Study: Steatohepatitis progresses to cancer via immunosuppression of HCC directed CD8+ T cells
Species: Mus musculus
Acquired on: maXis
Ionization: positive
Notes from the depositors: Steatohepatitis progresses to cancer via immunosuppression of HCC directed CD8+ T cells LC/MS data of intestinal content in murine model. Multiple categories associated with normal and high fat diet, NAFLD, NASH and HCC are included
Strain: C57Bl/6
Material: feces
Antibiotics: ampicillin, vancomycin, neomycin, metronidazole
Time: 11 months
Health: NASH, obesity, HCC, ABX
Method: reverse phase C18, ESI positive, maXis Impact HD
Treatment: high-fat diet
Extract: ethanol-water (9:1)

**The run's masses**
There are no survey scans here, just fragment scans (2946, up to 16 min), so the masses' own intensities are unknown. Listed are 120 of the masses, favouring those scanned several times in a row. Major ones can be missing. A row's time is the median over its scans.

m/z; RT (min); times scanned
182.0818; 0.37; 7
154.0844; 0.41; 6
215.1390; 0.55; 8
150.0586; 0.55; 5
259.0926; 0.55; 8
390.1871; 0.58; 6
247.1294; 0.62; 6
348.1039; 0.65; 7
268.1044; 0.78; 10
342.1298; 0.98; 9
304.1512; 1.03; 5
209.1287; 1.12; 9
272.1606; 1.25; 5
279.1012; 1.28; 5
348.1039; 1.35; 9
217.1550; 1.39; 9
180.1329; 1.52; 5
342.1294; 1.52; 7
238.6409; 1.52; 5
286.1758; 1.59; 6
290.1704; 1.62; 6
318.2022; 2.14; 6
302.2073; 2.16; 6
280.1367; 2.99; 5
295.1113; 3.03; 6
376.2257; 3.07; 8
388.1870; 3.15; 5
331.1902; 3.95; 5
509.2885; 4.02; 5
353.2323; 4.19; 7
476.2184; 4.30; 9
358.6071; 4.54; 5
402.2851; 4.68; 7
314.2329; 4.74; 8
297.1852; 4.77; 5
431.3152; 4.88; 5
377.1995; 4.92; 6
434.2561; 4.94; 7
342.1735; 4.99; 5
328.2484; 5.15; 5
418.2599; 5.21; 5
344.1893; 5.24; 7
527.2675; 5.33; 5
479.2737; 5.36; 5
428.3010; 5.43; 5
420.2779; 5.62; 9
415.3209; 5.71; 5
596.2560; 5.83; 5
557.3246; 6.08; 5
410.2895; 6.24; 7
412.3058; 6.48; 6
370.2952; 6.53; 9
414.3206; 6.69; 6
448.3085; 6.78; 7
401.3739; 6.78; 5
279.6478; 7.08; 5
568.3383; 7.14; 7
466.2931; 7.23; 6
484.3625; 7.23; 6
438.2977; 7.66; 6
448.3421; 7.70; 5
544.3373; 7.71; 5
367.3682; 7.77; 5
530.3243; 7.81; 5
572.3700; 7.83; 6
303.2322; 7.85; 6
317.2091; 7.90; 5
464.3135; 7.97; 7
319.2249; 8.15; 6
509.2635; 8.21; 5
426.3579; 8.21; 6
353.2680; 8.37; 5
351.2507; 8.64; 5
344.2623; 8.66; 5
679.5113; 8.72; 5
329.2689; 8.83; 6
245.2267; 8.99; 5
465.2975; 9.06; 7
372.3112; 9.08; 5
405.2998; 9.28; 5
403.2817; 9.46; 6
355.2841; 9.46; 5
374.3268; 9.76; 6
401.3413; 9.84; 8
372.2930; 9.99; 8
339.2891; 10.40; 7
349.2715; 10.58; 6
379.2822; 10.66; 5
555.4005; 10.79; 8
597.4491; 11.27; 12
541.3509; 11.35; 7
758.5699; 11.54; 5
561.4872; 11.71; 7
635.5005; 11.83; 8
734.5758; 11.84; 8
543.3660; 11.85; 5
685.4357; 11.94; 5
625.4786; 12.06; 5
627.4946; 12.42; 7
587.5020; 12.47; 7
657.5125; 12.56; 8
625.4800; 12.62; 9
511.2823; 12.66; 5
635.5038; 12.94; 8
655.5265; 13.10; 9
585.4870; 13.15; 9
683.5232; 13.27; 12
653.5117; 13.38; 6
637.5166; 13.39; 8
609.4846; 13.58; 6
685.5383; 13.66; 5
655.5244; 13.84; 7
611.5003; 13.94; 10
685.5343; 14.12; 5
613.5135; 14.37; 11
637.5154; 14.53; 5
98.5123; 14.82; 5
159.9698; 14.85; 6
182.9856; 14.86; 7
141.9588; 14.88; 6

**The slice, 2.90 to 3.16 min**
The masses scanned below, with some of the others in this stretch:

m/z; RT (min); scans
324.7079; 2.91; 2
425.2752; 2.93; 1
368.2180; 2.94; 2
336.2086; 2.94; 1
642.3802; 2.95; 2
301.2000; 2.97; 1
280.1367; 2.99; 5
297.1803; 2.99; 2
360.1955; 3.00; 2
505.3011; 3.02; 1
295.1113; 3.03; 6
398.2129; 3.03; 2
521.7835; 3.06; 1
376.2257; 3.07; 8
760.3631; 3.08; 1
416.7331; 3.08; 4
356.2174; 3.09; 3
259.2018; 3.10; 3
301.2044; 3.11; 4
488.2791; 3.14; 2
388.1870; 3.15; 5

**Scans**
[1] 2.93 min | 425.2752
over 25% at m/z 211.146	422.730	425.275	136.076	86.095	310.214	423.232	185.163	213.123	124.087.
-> Best ion formula, uncertain: C21H37N4O5+. A better scan would help confirm this.

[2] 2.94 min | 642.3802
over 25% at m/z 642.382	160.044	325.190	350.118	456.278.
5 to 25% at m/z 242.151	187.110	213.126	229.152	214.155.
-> Best ion formula, uncertain: C29H52N7O9+. A better scan would help confirm this. Confidence 0.63.
Peaks: 642.382 precursor; 456.278 C16H38N7O8+; 214.155 C10H20N3O2+; 187.110 C11H13N3+•

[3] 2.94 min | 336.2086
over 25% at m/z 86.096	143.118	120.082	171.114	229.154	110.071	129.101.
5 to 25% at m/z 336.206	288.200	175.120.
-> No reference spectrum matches. Formula: undetermined. Fragments with one fitting formula: 143.118 C7H15N2O+, 86.096 C5H12N+. Often a marker: 86.096 (leucine or isoleucine immonium); isomers are possible.

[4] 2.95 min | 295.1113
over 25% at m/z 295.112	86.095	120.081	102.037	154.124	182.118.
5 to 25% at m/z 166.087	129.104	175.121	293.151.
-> Best ion formula, uncertain: C14H19N2O3S+. A better scan would help confirm this.

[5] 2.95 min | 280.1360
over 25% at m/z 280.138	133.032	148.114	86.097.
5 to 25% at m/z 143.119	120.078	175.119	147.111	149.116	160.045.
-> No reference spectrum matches. Formula: undetermined. Fragments with one fitting formula: 86.097 C5H12N+. Often a marker: 86.097 (leucine or isoleucine immonium); isomers are possible.

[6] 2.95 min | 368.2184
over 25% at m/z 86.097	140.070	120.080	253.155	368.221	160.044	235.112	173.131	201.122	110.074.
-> Best ion formula, uncertain: C18H30N3O5+. A better scan would help confirm this.

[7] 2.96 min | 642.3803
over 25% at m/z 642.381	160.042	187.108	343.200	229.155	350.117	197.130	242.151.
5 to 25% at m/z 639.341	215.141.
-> Ion C29H52N7O9+, likely [M+H]+ of C29H51N7O9; structure open. A better scan would help confirm this. Confidence 0.73.
Peaks: 642.381 precursor; 343.200 C20H27N2O3+; 229.155 C11H21N2O3+; 215.141 C13H17N3+•; 187.108 C8H15N2O3+

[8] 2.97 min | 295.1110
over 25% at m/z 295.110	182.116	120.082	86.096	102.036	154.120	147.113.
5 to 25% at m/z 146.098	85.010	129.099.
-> Best ion formula, uncertain: C14H19N2O3S+. A better scan would help confirm this.

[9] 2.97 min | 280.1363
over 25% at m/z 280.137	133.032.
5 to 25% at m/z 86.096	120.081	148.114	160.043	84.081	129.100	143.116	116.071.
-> Best ion formula, uncertain: C15H22NO2S+. Confidence 0.62.
Peaks: 280.137 precursor; 160.043 C6H10NO2S+; 133.032 C5H9O2S+; 120.081 C8H10N+; 116.071 C5H10NO2+; 86.096 C5H12N+; 84.081 C5H10N+

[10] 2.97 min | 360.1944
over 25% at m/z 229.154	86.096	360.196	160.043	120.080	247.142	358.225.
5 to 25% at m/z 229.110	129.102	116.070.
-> Best ion formula, uncertain: C16H30N3O4S+. A better scan would help confirm this. Confidence 0.73.
Chance of each structure for C16H29N3O4S [M+H]+: Met-Pro-Ile, CCC(C)C(NC(=O)C1CCCN1C(=O)C(N)CCSC)C(=O)O, p=24%; Met-Pro-Leu, CSCCC(N)C(=O)N1CCCC1C(=O)NC(CC(C)C)C(=O)O, p=5%; not listed, p=71%
Peaks: 360.196 precursor; 229.154 C11H21N2O3+; 160.043 C6H10NO2S+; 129.102 C6H13N2O+; 120.080 C8H10N+; 116.070 C5H10NO2+; 86.096 C5H12N+

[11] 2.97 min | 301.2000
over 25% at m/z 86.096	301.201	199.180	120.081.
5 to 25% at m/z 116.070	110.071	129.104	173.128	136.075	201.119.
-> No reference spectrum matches. Formula: undetermined. Fragments with one fitting formula: 120.081 C8H10N+, 110.071 C5H8N3+, 86.096 C5H12N+. Often a marker: 120.081 (phenylalanine immonium), 110.071 (histidine immonium); isomers are possible.

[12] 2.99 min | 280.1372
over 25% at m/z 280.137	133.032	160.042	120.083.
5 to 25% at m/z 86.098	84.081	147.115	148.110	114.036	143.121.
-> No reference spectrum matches. Formula: undetermined. Fragments with one fitting formula: 84.081 C5H10N+. Often a marker: 84.081 (lysine or pipecolate immonium); isomers are possible.

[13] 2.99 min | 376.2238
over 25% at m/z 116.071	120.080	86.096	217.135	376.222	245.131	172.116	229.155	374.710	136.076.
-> Best ion formula, uncertain: C20H30N3O4+. Confidence 0.58.
Chance of each structure for C20H29N3O4 [M+H]+: Phe-Pro-Ile, CCC(C)C(NC(=O)C1CCCN1C(=O)C(N)Cc1ccccc1)C(=O)O, p=15%; Leu-Phe-Pro, CC(C)CC(N)C(=O)NC(Cc1ccccc1)C(=O)N1CCCC1C(=O)O, p=9%; Ile-Phe-Pro, CCC(C)C(N)C(=O)NC(Cc1ccccc1)C(=O)N1CCCC1C(=O)O, p=7%; Phe-Leu-Pro, CC(C)CC(NC(=O)C(N)Cc1ccccc1)C(=O)N1CCCC1C(=O)O, p=5%; not listed, p=64%
Peaks: 376.222 precursor; 245.131 C19H17+; 229.155 C11H21N2O3+; 136.076 C8H10NO+; 120.080 C8H10N+; 116.071 C5H10NO2+; 86.096 C5H12N+

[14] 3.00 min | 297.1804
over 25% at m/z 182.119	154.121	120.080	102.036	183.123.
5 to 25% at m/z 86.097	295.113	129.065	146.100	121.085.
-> Ion formula C15H25N2O4+; adduct and structure open. A better scan would help confirm this.

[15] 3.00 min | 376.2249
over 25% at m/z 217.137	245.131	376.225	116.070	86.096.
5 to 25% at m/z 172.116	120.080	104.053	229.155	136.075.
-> Best ion formula, uncertain: C20H30N3O4+. A better scan would help confirm this. Confidence 0.64.
Chance of each structure for C20H29N3O4 [M+H]+: Ile-Phe-Pro, CCC(C)C(N)C(=O)NC(Cc1ccccc1)C(=O)N1CCCC1C(=O)O, p=8%; Leu-Phe-Pro, CC(C)CC(N)C(=O)NC(Cc1ccccc1)C(=O)N1CCCC1C(=O)O, p=7%; Phe-Leu-Pro, CC(C)CC(NC(=O)C(N)Cc1ccccc1)C(=O)N1CCCC1C(=O)O, p=5%; Phe-Ile-Pro, CCC(C)C(NC(=O)C(N)Cc1ccccc1)C(=O)N1CCCC1C(=O)O, p=5%; Phe-Pro-Ile, CCC(C)C(NC(=O)C1CCCN1C(=O)C(N)Cc1ccccc1)C(=O)O, p=4%; not listed, p=71%
Peaks: 376.225 precursor; 245.131 C19H17+; 229.155 C11H21N2O3+; 136.075 C8H10NO+; 120.080 C8H10N+; 116.070 C5H10NO2+; 86.096 C5H12N+

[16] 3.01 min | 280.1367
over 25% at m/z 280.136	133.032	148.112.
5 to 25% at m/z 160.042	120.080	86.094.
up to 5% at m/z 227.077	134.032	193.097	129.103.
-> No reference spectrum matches. Tentative formulas, best first: C15H22NO2S+, score 0.49. Fragments with one fitting formula: 148.112 C10H14N+, 129.103 C6H13N2O+, 120.080 C8H10N+. Often a marker: 120.080 (phenylalanine immonium); isomers are possible.

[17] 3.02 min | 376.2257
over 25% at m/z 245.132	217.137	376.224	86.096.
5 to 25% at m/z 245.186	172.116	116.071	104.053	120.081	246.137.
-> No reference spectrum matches. Tentative formulas, best first: C17H34N3O4S+, score 0.18. Fragments with one fitting formula: 120.081 C8H10N+, 116.071 C5H10NO2+, 86.096 C5H12N+. Often a marker: 120.081 (phenylalanine immonium), 86.096 (leucine or isoleucine immonium); isomers are possible.

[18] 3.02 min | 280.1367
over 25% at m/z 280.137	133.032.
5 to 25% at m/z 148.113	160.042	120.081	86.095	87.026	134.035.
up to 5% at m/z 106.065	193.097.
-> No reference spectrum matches. Formula: undetermined. Fragments with one fitting formula: 120.081 C8H10N+, 106.065 C7H8N+. Often a marker: 120.081 (phenylalanine immonium); isomers are possible.

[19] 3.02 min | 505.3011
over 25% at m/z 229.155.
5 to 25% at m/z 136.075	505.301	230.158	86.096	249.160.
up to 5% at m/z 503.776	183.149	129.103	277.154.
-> [M+H]+ of C26H40N4O6; a weak lead is CCC(C)C(NC(=O)C1CCCN1C(=O)C(NC(=O)C(N)Cc1ccc(O)cc1)C(C)CC)C(=O)O or something close to it. Confidence 0.53.
Chance of each structure for C26H40N4O6 [M+H]+: CCC(C)C(NC(=O)C1CCCN1C(=O)C(NC(=O)C(N)Cc1ccc(O)cc1)C(C)CC)C(=O)O, p=38%; CCC(C)C(NC(=O)C1CCCN1C(=O)C(CC(C)C)NC(=O)C(N)Cc1ccc(O)cc1)C(=O)O (in silico), p=3%; CCC(C)C(NC(=O)C(N)Cc1ccc(O)cc1)C(=O)N1CCCC1C(=O)NC(CC(C)C)C(=O)O (in silico), p=3%; not listed, p=56%
Peaks: 505.301 precursor; 249.160 C14H21N2O2+; 229.155 C11H21N2O3+; 136.075 C8H10NO+; 86.096 C5H12N+

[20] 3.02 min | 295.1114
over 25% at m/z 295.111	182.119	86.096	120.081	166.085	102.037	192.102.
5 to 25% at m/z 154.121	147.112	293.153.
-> Best ion formula, uncertain: C14H19N2O3S+. A better scan would help confirm this.

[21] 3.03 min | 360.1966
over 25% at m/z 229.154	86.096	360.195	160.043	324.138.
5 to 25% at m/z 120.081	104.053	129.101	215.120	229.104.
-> Ion C16H30N3O4S+, likely [M+H]+ of C16H29N3O4S; structure open. A better scan would help confirm this. Confidence 0.80.
Peaks: 360.195 precursor; 229.154 C11H21N2O3+; 229.104 C15H17S+; 215.120 C10H19N2OS+; 160.043 C6H10NO2S+; 120.081 C8H10N+; 104.053 C4H10NS+; 86.096 C5H12N+

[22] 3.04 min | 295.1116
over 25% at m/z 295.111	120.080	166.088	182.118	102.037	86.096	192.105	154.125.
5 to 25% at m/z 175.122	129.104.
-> Ion C14H19N2O3S+, likely [M+H]+ of C14H18N2O3S; structure open.

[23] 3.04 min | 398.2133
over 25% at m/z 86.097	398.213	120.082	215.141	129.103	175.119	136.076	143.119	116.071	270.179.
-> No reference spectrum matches. Formula: undetermined. Fragments with one fitting formula: 136.076 C8H10NO+, 120.082 C8H10N+, 116.071 C5H10NO2+, 86.097 C5H12N+. Often a marker: 136.076 (tyrosine immonium), 120.082 (phenylalanine immonium), 86.097 (leucine or isoleucine immonium); isomers are possible.

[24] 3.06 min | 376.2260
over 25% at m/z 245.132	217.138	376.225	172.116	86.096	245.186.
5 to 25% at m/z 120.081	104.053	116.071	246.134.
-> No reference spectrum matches. Tentative formulas, best first: C17H34N3O4S+, score 0.13. Fragments with one fitting formula: 120.081 C8H10N+, 116.071 C5H10NO2+, 86.096 C5H12N+. Often a marker: 120.081 (phenylalanine immonium), 86.096 (leucine or isoleucine immonium); isomers are possible.

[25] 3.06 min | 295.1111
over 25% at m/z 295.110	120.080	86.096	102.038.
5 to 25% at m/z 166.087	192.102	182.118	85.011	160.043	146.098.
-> Best ion formula, uncertain: C14H19N2O3S+. A better scan would help confirm this. Confidence 0.71.
Peaks: 295.110 precursor; 192.102 C11H14NO2+; 182.118 C10H16NO2+; 166.087 C9H12NO2+; 160.043 C6H10NO2S+; 120.080 C8H10N+; 102.038 C4H8NS+; 86.096 C5H12N+; 85.011 C4H5S+

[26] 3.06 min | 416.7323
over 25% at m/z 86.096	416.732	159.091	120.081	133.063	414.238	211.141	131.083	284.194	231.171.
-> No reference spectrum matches. Formula: undetermined. Fragments with one fitting formula: 159.091 C10H11N2+, 120.081 C8H10N+, 86.096 C5H12N+. Often a marker: 159.091 (tryptophan immonium), 120.081 (phenylalanine immonium), 86.096 (leucine or isoleucine immonium); isomers are possible.

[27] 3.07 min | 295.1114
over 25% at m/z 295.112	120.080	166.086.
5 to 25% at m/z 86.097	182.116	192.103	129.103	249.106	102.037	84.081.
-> Ion C14H19N2O3S+, likely [M+H]+ of C14H18N2O3S; structure open. Confidence 0.80. Likely class: Carboxylic acids and derivatives.
Chance of each structure for C14H18N2O3S [M+H]+: CC1NC(C(=O)NC(Cc2ccccc2)C(=O)O)CS1, p=47%; not listed, p=53%
Peaks: 295.112 precursor; 249.106 C13H17N2OS+ (CH2O2 lost); 166.086 C9H12NO2+; 120.080 C8H10N+; 102.037 C4H8NS+; 86.097 C5H12N+; 84.081 C5H10N+

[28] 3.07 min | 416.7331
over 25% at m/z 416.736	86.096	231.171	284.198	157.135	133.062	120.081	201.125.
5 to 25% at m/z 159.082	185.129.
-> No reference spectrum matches. Formula: undetermined. Fragments with one fitting formula: 120.081 C8H10N+, 86.096 C5H12N+. Often a marker: 120.081 (phenylalanine immonium), 86.096 (leucine or isoleucine immonium); isomers are possible.

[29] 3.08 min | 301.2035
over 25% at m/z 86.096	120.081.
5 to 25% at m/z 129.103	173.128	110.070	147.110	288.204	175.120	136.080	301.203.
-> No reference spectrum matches. Formula: undetermined. Fragments with one fitting formula: 120.081 C8H10N+, 86.096 C5H12N+. Often a marker: 120.081 (phenylalanine immonium), 86.096 (leucine or isoleucine immonium); isomers are possible.

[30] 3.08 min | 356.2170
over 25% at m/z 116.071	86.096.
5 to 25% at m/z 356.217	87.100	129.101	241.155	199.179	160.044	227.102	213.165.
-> Ion C17H30N3O5+, likely [M+H]+ of C17H29N3O5; structure open. A better scan would help confirm this. Confidence 0.73.
Chance of each structure for C17H29N3O5 [M+H]+: CCCNC1OC1C(=O)NC(C(=O)N1CCCC1C(=O)O)C(C)CC, p=11%; CCCNC(=O)C1OC1NC(C(=O)N1CCCC1C(=O)O)C(C)CC, p=4%; not listed, p=85%
Peaks: 356.217 precursor; 241.155 C12H21N2O3+; 227.102 C10H15N2O4+; 213.165 C16H21+; 116.071 C5H10NO2+; 86.096 C5H12N+

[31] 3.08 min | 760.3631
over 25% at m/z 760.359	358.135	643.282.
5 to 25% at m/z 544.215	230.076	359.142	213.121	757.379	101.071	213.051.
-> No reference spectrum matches. Formula: undetermined. Fragments with one fitting formula: 101.071 C4H9N2O+.

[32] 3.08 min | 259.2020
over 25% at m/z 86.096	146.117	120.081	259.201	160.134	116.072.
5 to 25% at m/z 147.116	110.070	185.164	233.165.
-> Ion C13H27N2O3+, likely [M+H]+ of C13H26N2O3; structure open. A better scan would help confirm this. Confidence 0.86.
Peaks: 259.201 precursor; 185.164 C10H21N2O+ (C3H6O2 lost); 160.134 C8H18NO2+ (C5H9NO lost); 146.117 C7H16NO2+; 120.081 C8H10N+; 86.096 C5H12N+

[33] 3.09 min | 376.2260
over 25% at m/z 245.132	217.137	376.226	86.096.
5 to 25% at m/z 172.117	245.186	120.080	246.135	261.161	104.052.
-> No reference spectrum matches. Tentative formulas, best first: C17H34N3O4S+, score 0.56. The first would be C17H33N3O4S as [M+H]+. Under C17H34N3O4S+: assigned ions: 261.161 C15H21N2O2+, 245.186 C12H25N2O3+, 245.132 C11H21N2O2S+, 217.137 C10H21N2OS+, 120.080 C8H10N+, 104.052 C4H10NS+, 86.096 C5H12N+.

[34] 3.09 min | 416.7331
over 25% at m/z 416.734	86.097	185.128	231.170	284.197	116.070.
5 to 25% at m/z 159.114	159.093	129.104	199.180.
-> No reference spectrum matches. Formula: undetermined. Fragments with one fitting formula: 116.070 C5H10NO2+, 86.097 C5H12N+. Often a marker: 86.097 (leucine or isoleucine immonium); isomers are possible.

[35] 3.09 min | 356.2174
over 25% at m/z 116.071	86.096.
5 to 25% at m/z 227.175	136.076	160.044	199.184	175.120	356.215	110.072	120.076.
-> Best ion formula, uncertain: C17H30N3O5+. Confidence 0.57.
Peaks: 356.215 precursor; 227.175 C12H23N2O2+; 136.076 C8H10NO+; 120.076 C3H10N3O2+; 116.071 C5H10NO2+; 110.072 C5H8N3+; 86.096 C5H12N+

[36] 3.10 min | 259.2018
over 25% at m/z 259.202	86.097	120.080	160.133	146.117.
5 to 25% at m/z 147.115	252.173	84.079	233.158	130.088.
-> Ion C13H27N2O3+, likely [M+H]+ of C13H26N2O3; structure open. Confidence 0.82. Likely class: Carboxylic acids and derivatives.
Peaks: 259.202 precursor; 160.133 C8H18NO2+ (C5H9NO lost); 146.117 C7H16NO2+; 120.080 C8H10N+; 86.097 C5H12N+

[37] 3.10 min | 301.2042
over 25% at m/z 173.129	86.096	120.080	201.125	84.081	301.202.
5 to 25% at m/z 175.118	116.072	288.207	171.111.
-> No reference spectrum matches. Formula: undetermined. Fragments with one fitting formula: 86.096 C5H12N+, 84.081 C5H10N+. Often a marker: 86.096 (leucine or isoleucine immonium), 84.081 (lysine or pipecolate immonium); isomers are possible.

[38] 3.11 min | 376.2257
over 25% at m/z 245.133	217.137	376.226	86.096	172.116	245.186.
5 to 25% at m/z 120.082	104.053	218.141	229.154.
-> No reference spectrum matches. Tentative formulas, best first: C17H34N3O4S+, score 0.14. Fragments with one fitting formula: 86.096 C5H12N+. Often a marker: 86.096 (leucine or isoleucine immonium); isomers are possible.

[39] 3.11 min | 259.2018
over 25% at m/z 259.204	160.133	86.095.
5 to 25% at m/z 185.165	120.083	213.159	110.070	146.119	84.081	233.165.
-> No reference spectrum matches. Formula: undetermined. Fragments with one fitting formula: 84.081 C5H10N+. Often a marker: 84.081 (lysine or pipecolate immonium); isomers are possible.

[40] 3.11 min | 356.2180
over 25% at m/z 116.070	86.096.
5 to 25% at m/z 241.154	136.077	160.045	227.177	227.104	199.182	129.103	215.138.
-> Ion C17H30N3O5+, likely [M+H]+ of C17H29N3O5; structure open. Confidence 0.88.
Peaks: 241.154 C12H21N2O3+; 227.104 C10H15N2O4+; 215.138 C10H19N2O3+; 129.103 C6H13N2O+; 116.070 C5H10NO2+; 86.096 C5H12N+

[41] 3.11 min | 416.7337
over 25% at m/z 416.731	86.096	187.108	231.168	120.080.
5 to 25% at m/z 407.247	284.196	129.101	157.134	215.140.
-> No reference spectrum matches. Formula: undetermined. Fragments with one fitting formula: 157.134 C8H17N2O+, 120.080 C8H10N+, 86.096 C5H12N+. Often a marker: 120.080 (phenylalanine immonium), 86.096 (leucine or isoleucine immonium); isomers are possible.

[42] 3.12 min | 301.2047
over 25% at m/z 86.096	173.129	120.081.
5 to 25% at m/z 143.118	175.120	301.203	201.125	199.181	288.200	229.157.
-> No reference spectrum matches. Formula: undetermined. Fragments with one fitting formula: 86.096 C5H12N+. Often a marker: 86.096 (leucine or isoleucine immonium); isomers are possible.

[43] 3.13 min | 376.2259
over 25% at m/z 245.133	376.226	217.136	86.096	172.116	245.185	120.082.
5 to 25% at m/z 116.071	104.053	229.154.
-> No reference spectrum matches. Tentative formulas, best first: C17H34N3O4S+, score 0.17. Fragments with one fitting formula: 116.071 C5H10NO2+, 86.096 C5H12N+. Often a marker: 86.096 (leucine or isoleucine immonium); isomers are possible.

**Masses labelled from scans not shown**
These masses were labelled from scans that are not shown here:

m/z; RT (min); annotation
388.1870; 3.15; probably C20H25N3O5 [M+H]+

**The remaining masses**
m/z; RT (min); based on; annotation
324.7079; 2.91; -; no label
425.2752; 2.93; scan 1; tentatively C21H37N4O5+
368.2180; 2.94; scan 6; tentatively C18H30N3O5+
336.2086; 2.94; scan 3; no label
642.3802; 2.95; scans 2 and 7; probably C29H51N7O9 [M+H]+
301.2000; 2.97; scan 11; no label
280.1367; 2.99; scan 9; tentatively C15H22NO2S+
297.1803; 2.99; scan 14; probably C15H25N2O4+
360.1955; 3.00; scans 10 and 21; probably C16H29N3O4S [M+H]+
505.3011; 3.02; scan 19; tentatively CCC(C)C(NC(=O)C1CCCN1C(=O)C(NC(=O)C(N)Cc1ccc(O)cc1)C(C)CC)C(=O)O or an isomer, C26H40N4O6 [M+H]+
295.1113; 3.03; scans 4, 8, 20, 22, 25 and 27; probably C14H18N2O3S [M+H]+
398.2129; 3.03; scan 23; no label
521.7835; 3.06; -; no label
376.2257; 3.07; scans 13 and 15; tentatively C20H30N3O4+
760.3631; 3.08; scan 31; no label
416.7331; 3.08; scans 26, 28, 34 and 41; no label
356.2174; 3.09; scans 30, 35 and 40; probably C17H29N3O5 [M+H]+
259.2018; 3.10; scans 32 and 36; probably C13H26N2O3 [M+H]+
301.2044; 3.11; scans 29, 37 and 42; no label
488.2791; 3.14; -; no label